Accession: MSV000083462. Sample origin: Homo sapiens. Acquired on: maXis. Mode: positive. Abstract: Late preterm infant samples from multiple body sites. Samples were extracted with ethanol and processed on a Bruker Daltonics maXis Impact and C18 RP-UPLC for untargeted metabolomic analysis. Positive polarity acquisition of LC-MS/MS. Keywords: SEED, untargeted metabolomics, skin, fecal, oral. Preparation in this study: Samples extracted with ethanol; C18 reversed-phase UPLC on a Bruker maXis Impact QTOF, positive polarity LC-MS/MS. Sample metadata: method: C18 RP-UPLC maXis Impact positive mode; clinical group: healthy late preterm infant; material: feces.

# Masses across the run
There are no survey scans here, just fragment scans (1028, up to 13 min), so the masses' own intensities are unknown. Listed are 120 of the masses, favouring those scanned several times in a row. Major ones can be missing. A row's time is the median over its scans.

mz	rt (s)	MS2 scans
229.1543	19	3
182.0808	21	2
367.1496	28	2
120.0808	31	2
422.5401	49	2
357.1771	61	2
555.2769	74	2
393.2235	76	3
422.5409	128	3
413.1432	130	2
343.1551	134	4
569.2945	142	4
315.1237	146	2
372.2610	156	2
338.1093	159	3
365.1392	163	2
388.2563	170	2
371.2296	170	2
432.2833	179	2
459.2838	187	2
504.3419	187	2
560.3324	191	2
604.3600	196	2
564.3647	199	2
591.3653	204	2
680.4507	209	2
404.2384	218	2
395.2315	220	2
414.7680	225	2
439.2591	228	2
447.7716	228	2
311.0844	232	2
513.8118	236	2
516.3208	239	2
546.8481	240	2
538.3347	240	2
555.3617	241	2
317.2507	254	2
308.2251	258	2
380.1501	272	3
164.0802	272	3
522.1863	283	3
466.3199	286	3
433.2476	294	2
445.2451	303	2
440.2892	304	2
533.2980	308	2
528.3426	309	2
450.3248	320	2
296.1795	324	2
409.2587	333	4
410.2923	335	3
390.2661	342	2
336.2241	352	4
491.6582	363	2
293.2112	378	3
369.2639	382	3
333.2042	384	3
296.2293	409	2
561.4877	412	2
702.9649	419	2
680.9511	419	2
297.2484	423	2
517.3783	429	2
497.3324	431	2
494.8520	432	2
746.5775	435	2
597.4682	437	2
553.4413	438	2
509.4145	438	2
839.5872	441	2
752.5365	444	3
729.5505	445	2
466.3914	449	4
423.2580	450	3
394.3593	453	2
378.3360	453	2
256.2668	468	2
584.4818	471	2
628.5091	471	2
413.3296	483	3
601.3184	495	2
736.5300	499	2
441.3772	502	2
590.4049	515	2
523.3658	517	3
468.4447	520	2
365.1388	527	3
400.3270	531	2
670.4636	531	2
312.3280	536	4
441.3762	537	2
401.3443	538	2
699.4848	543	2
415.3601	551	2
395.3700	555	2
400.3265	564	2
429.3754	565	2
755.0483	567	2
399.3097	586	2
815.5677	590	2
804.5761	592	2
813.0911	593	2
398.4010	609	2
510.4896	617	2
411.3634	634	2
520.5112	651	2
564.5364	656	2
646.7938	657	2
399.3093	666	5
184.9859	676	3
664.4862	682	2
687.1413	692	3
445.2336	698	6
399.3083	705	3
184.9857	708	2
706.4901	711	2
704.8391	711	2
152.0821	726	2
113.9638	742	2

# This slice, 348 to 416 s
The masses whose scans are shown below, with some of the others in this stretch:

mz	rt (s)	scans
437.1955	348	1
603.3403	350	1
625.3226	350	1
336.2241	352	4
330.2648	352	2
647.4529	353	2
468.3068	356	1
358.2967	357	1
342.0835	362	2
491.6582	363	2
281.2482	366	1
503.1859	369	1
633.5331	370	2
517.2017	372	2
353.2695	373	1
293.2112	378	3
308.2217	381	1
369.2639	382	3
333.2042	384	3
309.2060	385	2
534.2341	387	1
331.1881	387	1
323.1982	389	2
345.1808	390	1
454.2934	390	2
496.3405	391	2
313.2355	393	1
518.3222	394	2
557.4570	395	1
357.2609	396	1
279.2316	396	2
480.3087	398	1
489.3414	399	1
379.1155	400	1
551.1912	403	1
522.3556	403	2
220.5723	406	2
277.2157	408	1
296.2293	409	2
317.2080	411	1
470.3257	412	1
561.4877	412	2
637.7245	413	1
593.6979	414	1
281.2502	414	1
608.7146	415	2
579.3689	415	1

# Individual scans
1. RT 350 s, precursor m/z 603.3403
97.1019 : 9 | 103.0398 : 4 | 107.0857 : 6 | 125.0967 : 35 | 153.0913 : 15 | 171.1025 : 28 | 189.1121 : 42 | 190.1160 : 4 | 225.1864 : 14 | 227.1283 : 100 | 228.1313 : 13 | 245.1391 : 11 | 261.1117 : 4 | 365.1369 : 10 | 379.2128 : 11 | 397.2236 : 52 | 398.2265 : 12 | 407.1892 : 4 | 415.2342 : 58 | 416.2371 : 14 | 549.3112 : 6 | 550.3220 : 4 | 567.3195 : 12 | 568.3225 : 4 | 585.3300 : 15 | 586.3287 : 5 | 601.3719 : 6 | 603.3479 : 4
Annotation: Composition C30H51O12+; not identified further. Another ion of the same compound would help confirm this. Confidence 0.90.
Peak formulas, by exact mass:
97.1019: C7H13+
107.0857: C8H11+
125.0967: C8H13O+
153.0913: C9H13O2+
171.1025: C9H15O3+
189.1121: C9H17O4+
225.1864: C14H25O2+
227.1283: C12H19O4+
245.1391: C12H21O5+
379.2128: C21H31O6+
397.2236: C21H33O7+
415.2342: C21H35O8+
549.3112: C30H45O9+ (loss of 3 H2O)
567.3195: C30H47O10+ (loss of 2 H2O)
585.3300: C30H49O11+ (loss of H2O)

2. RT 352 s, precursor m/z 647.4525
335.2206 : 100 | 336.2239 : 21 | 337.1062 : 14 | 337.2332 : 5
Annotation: Composition C36H64NaO8+; not identified further. Confidence 0.98.
Peak formulas, by exact mass:
337.2332: C18H34NaO4+

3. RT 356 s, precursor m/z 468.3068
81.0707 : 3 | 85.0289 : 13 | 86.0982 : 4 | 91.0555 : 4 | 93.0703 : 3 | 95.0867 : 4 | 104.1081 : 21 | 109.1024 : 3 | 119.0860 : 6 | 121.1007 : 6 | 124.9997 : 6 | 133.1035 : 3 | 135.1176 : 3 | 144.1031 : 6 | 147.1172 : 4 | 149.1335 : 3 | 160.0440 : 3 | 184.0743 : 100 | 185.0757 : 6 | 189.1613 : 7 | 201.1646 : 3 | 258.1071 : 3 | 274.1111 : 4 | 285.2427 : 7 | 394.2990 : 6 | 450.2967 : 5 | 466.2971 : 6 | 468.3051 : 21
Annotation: C22H46NO7P, [M+H]+: LPC 14:0 or an isomer (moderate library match). (lysophosphatidylcholine).
Peak formulas, by exact mass:
86.0982: C5H12N+
104.1081: C5H14NO+
124.9997: C2H6O4P+
184.0743: C5H15NO4P+
285.2427: C17H33O3+
450.2967: C22H45NO6P+ (loss of H2O)
468.3051: precursor

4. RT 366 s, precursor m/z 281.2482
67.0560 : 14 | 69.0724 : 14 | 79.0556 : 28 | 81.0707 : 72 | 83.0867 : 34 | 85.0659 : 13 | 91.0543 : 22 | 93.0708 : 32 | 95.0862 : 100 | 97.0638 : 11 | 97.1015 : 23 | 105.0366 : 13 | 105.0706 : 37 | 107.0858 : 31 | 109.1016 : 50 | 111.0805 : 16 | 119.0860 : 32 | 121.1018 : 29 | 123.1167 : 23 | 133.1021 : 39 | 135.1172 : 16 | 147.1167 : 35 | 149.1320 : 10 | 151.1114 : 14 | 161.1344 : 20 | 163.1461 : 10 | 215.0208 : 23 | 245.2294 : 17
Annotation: Composition C18H33O2+; not identified further. Confidence 1.00. Class: Fatty Acyls.
Peak formulas, by exact mass:
67.0560: C5H7+
79.0556: C6H7+
81.0707: C6H9+
83.0867: C6H11+
85.0659: C5H9O+
91.0543: C7H7+
93.0708: C7H9+
95.0862: C7H11+
97.0638: C6H9O+
97.1015: C7H13+
105.0706: C8H9+
107.0858: C8H11+
109.1016: C8H13+
111.0805: C7H11O+
119.0860: C9H11+
121.1018: C9H13+
123.1167: C9H15+
133.1021: C10H13+
135.1172: C10H15+
147.1167: C11H15+
149.1320: C11H17+
151.1114: C10H15O+
245.2294: C18H29+ (loss of 2 H2O)

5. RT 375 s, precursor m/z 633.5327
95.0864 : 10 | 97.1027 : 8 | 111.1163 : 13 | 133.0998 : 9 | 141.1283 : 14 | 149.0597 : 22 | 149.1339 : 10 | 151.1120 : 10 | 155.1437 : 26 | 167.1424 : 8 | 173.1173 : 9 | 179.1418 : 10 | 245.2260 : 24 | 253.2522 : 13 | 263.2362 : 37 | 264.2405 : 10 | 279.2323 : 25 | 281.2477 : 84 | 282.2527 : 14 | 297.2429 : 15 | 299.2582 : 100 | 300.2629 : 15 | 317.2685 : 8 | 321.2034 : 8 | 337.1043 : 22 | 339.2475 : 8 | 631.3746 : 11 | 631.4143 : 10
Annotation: Composition C36H73O8+; not identified further. Confidence 0.91.
Peak formulas, by exact mass:
95.0864: C7H11+
97.1027: C7H13+
111.1163: C8H15+
141.1283: C9H17O+
149.0597: C9H9O2+
149.1339: C11H17+
151.1120: C10H15O+
155.1437: C10H19O+
167.1424: C11H19O+
173.1173: C9H17O3+
179.1418: C12H19O+
245.2260: C18H29+
253.2522: C17H33O+
263.2362: C18H31O+
279.2323: C18H31O2+
281.2477: C18H33O2+
297.2429: C18H33O3+
299.2582: C18H35O3+
317.2685: C18H37O4+

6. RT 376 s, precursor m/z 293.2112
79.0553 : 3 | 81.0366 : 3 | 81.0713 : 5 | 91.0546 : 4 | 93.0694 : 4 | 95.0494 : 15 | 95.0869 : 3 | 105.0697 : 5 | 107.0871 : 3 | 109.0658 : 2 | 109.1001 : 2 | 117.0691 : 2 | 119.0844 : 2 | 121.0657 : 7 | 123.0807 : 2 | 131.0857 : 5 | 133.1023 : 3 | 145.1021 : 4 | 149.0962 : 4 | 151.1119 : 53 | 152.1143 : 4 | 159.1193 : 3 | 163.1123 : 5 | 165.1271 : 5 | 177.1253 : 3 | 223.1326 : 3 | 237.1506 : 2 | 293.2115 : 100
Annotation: Composition C18H29O3+; not identified further. Confidence 1.00.
Peak formulas, by exact mass:
79.0553: C6H7+
81.0713: C6H9+
91.0546: C7H7+
93.0694: C7H9+
95.0494: C6H7O+
95.0869: C7H11+
105.0697: C8H9+
107.0871: C8H11+
117.0691: C9H9+
119.0844: C9H11+
121.0657: C8H9O+
131.0857: C10H11+
133.1023: C10H13+
145.1021: C11H13+
149.0962: C10H13O+
151.1119: C10H15O+
159.1193: C12H15+
163.1123: C11H15O+
165.1271: C11H17O+
223.1326: C13H19O3+ (loss of C5H10)
293.2115: precursor

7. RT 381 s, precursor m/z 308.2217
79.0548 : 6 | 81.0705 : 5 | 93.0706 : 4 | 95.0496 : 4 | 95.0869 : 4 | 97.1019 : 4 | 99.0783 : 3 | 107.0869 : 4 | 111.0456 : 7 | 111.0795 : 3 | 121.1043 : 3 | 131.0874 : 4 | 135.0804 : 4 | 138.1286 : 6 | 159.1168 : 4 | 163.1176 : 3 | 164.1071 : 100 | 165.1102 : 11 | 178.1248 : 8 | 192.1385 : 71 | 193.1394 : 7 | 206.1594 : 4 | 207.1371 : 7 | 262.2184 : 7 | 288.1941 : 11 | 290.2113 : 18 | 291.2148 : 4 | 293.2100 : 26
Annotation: Composition C18H30NO3+; not identified further. Confidence 1.00.
Peak formulas, by exact mass:
79.0548: C6H7+
81.0705: C6H9+
93.0706: C7H9+
111.0456: C6H7O2+
135.0804: C9H11O+
138.1286: C9H16N+
164.1071: C10H14NO+
178.1248: C11H16NO+
192.1385: C12H18NO+
207.1371: C13H19O2+
262.2184: C17H28NO+ (loss of CH2O2)
290.2113: C18H28NO2+ (loss of H2O)

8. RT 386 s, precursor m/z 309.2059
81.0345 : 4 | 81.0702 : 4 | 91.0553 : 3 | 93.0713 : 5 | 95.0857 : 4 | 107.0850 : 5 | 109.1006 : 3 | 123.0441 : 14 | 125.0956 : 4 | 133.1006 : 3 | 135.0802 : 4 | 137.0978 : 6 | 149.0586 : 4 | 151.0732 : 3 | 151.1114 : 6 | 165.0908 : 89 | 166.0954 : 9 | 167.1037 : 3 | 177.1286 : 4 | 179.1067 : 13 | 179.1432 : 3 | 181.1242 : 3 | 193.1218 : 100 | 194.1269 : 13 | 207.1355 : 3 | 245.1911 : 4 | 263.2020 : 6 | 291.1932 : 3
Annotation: Ion C18H29O4+, likely [M+H]+ of C18H28O4; structure open. Confidence 0.95.
Peak formulas, by exact mass:
93.0713: C7H9+
107.0850: C8H11+
123.0441: C7H7O2+
137.0978: C9H13O+
149.0586: C9H9O2+
151.1114: C10H15O+
165.0908: C10H13O2+
179.1067: C11H15O2+
193.1218: C12H17O2+
245.1911: C17H25O+ (loss of CH2O2 + H2O)
263.2020: C17H27O2+ (loss of CH2O2)

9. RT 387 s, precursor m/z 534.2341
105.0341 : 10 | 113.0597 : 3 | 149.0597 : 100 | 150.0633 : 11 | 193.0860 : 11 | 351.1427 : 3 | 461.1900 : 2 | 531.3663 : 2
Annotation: Ion C27H36NO10+, likely [M+NH4]+ of C27H32O10; structure open. Confidence 0.93. Class: Benzene and substituted derivatives.
Peak formulas, by exact mass:
105.0341: C7H5O+
149.0597: C9H9O2+
193.0860: C11H13O3+
Candidates for C27H32O10 [M+NH4]+, with the chance of each:
0.17 O=C(CCCC(=O)OCCOCCOC(=O)c1ccccc1)OCCOCCOC(=O)c1ccccc1 (in silico)
0.03 CC(CC(=O)OCCOCCOC(=O)c1ccccc1)C(=O)OCCOCCOC(=O)c1ccccc1 (in silico)
0.80 none of these

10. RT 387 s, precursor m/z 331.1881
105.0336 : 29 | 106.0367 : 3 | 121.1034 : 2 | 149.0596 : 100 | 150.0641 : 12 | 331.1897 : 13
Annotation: Elutes with scan 8, and together they fit one molecule, C18H28O4, as [M+H]+ there and [M+Na]+ here. Tentatively 2-(2-heptoxyethoxy)ethyl benzoate, CCCCCCCOCCOCCOC(=O)c1ccccc1 (C18H28O4, [M+Na]+). Confidence 0.58.
Peak formulas, by exact mass:
105.0336: C7H5O+
331.1897: precursor
Candidates for C18H28O4 [M+Na]+, with the chance of each:
0.58 2-(2-heptoxyethoxy)ethyl benzoate, CCCCCCCOCCOCCOC(=O)c1ccccc1
0.42 none of these

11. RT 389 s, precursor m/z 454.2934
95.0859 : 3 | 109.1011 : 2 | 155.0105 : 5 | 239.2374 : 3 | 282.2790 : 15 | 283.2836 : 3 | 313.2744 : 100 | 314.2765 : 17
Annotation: lysophosphatidylethanolamine; LPE 16:0; C21H44NO7P; [M+H]+.
Peak formulas, by exact mass:
155.0105: C3H8O5P+
282.2790: C18H36NO+
313.2744: C19H37O3+

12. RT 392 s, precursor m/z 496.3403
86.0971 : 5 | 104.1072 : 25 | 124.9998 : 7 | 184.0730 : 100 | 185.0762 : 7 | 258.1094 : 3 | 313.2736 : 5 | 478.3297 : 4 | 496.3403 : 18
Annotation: Fragments are those of a lysophosphatidylcholine. Mass fits LPC 16:0, C24H50NO7P, as [M+H]+.
Peak formulas, by exact mass:
86.0971: C5H12N+
104.1072: C5H14NO+
124.9998: C2H6O4P+
184.0730: C5H15NO4P+
313.2736: C19H37O3+
496.3403: precursor

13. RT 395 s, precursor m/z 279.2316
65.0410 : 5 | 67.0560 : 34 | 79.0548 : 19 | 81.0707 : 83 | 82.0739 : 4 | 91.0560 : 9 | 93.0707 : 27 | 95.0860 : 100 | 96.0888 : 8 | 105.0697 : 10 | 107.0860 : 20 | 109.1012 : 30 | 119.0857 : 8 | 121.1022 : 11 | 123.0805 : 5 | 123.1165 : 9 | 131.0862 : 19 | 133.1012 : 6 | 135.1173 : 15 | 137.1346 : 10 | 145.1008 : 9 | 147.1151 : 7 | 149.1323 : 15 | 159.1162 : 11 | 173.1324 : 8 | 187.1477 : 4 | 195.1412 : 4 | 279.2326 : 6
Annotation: Composition C18H31O2+; not identified further. Confidence 1.00. Class: Fatty Acyls.
Peak formulas, by exact mass:
67.0560: C5H7+
79.0548: C6H7+
81.0707: C6H9+
91.0560: C7H7+
93.0707: C7H9+
95.0860: C7H11+
105.0697: C8H9+
107.0860: C8H11+
109.1012: C8H13+
119.0857: C9H11+
121.1022: C9H13+
123.0805: C8H11O+
123.1165: C9H15+
131.0862: C10H11+
133.1012: C10H13+
135.1173: C10H15+
137.1346: C10H17+
145.1008: C11H13+
149.1323: C11H17+
279.2326: precursor

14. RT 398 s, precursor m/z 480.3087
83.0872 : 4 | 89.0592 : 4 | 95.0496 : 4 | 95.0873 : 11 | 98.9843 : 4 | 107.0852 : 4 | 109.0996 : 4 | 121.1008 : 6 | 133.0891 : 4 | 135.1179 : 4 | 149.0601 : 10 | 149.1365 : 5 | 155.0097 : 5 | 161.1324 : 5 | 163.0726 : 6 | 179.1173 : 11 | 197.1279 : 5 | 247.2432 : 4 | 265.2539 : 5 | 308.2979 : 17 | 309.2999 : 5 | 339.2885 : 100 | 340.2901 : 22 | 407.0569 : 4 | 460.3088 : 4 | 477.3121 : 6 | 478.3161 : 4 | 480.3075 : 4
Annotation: Lipid: LPE 18:1 (C23H46NO7P, [M+H]+). Double-bond position and branching are not determined.
Peak formulas, by exact mass:
83.0872: C6H11+
95.0496: C6H7O+
95.0873: C7H11+
98.9843: H4O4P+
107.0852: C8H11+
121.1008: C9H13+
149.0601: C9H9O2+
155.0097: C3H8O5P+
161.1324: C12H17+
265.2539: C18H33O+
308.2979: C20H38NO+
339.2885: C21H39O3+
480.3075: precursor

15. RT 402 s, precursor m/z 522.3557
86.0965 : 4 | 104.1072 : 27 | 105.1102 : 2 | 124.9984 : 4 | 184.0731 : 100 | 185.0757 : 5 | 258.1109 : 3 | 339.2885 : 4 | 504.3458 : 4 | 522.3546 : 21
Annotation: LPC 18:1, C26H52NO7P, [M+H]+; lysophosphatidylcholine by its class-specific fragments.
Peak formulas, by exact mass:
86.0965: C5H12N+
104.1072: C5H14NO+
184.0731: C5H15NO4P+
339.2885: C21H39O3+
522.3546: precursor

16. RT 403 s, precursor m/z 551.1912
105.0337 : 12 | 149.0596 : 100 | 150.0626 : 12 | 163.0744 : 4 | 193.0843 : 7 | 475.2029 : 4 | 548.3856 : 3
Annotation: Ion C30H31O10+, likely [M+H]+ of C30H30O10; structure open. Confidence 0.97. Class: Benzene and substituted derivatives.
Peak formulas, by exact mass:
105.0337: C7H5O+
149.0596: C9H9O2+
Candidates for C30H30O10 [M+H]+, with the chance of each:
0.22 O=C(OCCOCCOC(=O)c1ccccc1C(=O)OCCOCCOC(=O)c1ccccc1)c1ccccc1 (in silico)
0.78 none of these

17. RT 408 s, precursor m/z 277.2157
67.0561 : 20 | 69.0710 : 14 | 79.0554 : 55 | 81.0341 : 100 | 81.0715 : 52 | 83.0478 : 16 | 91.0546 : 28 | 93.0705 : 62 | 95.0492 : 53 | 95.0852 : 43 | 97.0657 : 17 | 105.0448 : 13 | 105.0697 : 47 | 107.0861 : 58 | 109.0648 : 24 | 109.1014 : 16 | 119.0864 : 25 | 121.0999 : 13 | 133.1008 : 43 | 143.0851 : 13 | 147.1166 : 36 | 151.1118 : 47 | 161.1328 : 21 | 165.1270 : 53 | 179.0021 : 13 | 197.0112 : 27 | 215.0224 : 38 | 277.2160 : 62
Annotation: Composition C18H29O2+; not identified further. Confidence 1.00.
Peak formulas, by exact mass:
67.0561: C5H7+
69.0710: C5H9+
79.0554: C6H7+
81.0341: C5H5O+
81.0715: C6H9+
83.0478: C5H7O+
91.0546: C7H7+
93.0705: C7H9+
95.0492: C6H7O+
95.0852: C7H11+
97.0657: C6H9O+
105.0697: C8H9+
107.0861: C8H11+
109.0648: C7H9O+
109.1014: C8H13+
119.0864: C9H11+
121.0999: C9H13+
133.1008: C10H13+
143.0851: C11H11+
147.1166: C11H15+
151.1118: C10H15O+
161.1328: C12H17+
165.1270: C11H17O+
277.2160: precursor

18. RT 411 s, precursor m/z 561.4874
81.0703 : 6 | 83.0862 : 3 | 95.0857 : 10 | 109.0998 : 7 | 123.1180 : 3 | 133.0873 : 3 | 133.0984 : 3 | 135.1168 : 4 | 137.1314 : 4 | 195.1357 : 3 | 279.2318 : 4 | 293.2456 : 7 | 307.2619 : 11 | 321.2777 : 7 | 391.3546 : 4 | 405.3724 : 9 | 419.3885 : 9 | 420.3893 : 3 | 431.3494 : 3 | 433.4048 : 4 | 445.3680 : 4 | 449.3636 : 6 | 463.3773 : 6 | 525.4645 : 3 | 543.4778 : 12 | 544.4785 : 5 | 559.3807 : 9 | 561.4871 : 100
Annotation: Composition C36H65O4+; not identified further. Confidence 1.00. Class: Fatty Acyls.
Peak formulas, by exact mass:
81.0703: C6H9+
83.0862: C6H11+
95.0857: C7H11+
109.0998: C8H13+
123.1180: C9H15+
135.1168: C10H15+
137.1314: C10H17+
279.2318: C18H31O2+
293.2456: C19H33O2+
307.2619: C20H35O2+
321.2777: C21H37O2+
391.3546: C26H47O2+
405.3724: C27H49O2+
419.3885: C28H51O2+
431.3494: C28H47O3+
433.4048: C29H53O2+
445.3680: C29H49O3+
449.3636: C28H49O4+
463.3773: C29H51O4+ (loss of C7H14)
525.4645: C36H61O2+ (loss of 2 H2O)
543.4778: C36H63O3+ (loss of H2O)
561.4871: precursor

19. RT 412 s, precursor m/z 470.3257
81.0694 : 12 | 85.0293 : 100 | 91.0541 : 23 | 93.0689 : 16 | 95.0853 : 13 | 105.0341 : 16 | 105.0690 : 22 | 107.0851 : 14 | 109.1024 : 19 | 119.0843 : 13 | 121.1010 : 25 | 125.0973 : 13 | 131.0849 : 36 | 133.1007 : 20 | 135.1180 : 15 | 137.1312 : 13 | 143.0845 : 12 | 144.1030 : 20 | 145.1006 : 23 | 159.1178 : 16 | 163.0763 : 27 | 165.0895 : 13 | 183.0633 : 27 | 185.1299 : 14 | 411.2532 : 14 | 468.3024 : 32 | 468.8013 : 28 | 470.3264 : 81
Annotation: Losses from the precursor: C3H9N to 411.2532. Low-mass fragments fit 135.1180 C10H15+, 109.1024 C8H13+, 85.0293 C4H5O2+.

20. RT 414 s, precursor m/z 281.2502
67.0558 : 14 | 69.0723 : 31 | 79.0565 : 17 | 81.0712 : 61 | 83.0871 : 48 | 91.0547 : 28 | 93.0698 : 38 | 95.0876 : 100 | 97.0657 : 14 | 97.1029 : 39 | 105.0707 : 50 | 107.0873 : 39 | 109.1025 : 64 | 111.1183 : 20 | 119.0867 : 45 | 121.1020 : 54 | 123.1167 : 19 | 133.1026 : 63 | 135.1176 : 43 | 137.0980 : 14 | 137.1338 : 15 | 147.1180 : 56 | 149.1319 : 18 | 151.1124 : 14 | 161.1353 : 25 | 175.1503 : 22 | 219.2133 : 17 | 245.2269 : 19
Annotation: Composition C18H33O2+; not identified further. Confidence 1.00. Class: Fatty Acyls.
Peak formulas, by exact mass:
67.0558: C5H7+
79.0565: C6H7+
81.0712: C6H9+
83.0871: C6H11+
91.0547: C7H7+
93.0698: C7H9+
95.0876: C7H11+
97.0657: C6H9O+
97.1029: C7H13+
105.0707: C8H9+
107.0873: C8H11+
109.1025: C8H13+
111.1183: C8H15+
119.0867: C9H11+
121.1020: C9H13+
123.1167: C9H15+
133.1026: C10H13+
135.1176: C10H15+
137.0980: C9H13O+
137.1338: C10H17+
147.1180: C11H15+
149.1319: C11H17+
151.1124: C10H15O+
219.2133: C16H27+ (loss of C2H6O2)
245.2269: C18H29+ (loss of 2 H2O)

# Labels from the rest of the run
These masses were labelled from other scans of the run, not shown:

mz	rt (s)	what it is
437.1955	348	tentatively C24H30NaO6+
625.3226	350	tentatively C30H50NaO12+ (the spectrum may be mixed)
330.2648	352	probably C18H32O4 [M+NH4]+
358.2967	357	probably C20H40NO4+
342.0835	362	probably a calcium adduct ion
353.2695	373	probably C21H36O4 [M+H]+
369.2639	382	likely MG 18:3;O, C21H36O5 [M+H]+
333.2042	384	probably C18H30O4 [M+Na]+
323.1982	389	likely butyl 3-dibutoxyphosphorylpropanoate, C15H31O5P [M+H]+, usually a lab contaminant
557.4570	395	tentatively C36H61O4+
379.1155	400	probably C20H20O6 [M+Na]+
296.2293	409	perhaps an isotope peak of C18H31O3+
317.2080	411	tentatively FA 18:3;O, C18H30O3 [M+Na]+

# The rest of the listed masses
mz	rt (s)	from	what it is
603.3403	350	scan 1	probably C30H51O12+
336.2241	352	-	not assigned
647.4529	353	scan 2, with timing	probably [2M+Na]+ of the molecule that gives 330.2648 (C18H32O4)
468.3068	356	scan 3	tentatively LPC 14:0 or an isomer, C22H46NO7P [M+H]+
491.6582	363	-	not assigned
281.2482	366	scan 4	C18H33O2+
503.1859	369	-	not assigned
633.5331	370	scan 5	C36H73O8+
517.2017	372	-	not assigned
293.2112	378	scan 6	C18H29O3+
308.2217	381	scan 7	C18H30NO3+
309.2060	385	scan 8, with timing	probably [M+H]+ of the molecule that gives 331.1881 (tentatively 2-(2-heptoxyethoxy)ethyl benzoate), usually a lab contaminant
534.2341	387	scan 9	probably C27H32O10 [M+NH4]+
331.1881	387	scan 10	tentatively 2-(2-heptoxyethoxy)ethyl benzoate, C18H28O4 [M+Na]+, usually a lab contaminant
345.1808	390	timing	probably [M+Na]+ of the molecule that gives 323.1982 (likely butyl 3-dibutoxyphosphorylpropanoate), usually a lab contaminant
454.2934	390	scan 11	LPE 16:0, C21H44NO7P [M+H]+
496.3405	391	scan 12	LPC 16:0, C24H50NO7P [M+H]+
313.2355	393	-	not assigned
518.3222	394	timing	probably [M+Na]+ of the molecule that gives 496.3405 (LPC 16:0)
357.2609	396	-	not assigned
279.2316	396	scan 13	C18H31O2+
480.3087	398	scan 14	LPE 18:1, C23H46NO7P [M+H]+
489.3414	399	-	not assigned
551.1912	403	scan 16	probably C30H30O10 [M+H]+
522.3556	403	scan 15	LPC 18:1, C26H52NO7P [M+H]+
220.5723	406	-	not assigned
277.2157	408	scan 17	C18H29O2+
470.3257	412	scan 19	not assigned
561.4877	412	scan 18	C36H65O4+
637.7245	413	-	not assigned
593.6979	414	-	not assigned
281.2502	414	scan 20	C18H33O2+
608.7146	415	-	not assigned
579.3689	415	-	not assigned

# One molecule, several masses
- At 352 s, 2 masses probably come from one molecule, C18H32O4: 330.2648 [M+NH4]+ and 647.4529 [2M+Na]+.
- At 387 s, 2 masses probably come from one molecule, tentatively 2-(2-heptoxyethoxy)ethyl benzoate (C18H28O4), usually a lab contaminant: 331.1881 [M+Na]+ and 309.2060 [M+H]+.
- At 389 s, 2 masses probably come from one molecule, likely butyl 3-dibutoxyphosphorylpropanoate (C15H31O5P), usually a lab contaminant: 323.1982 [M+H]+ and 345.1808 [M+Na]+.
- At 391 s, 2 masses probably come from one molecule, LPC 16:0 (C24H50NO7P): 496.3405 [M+H]+ and 518.3222 [M+Na]+.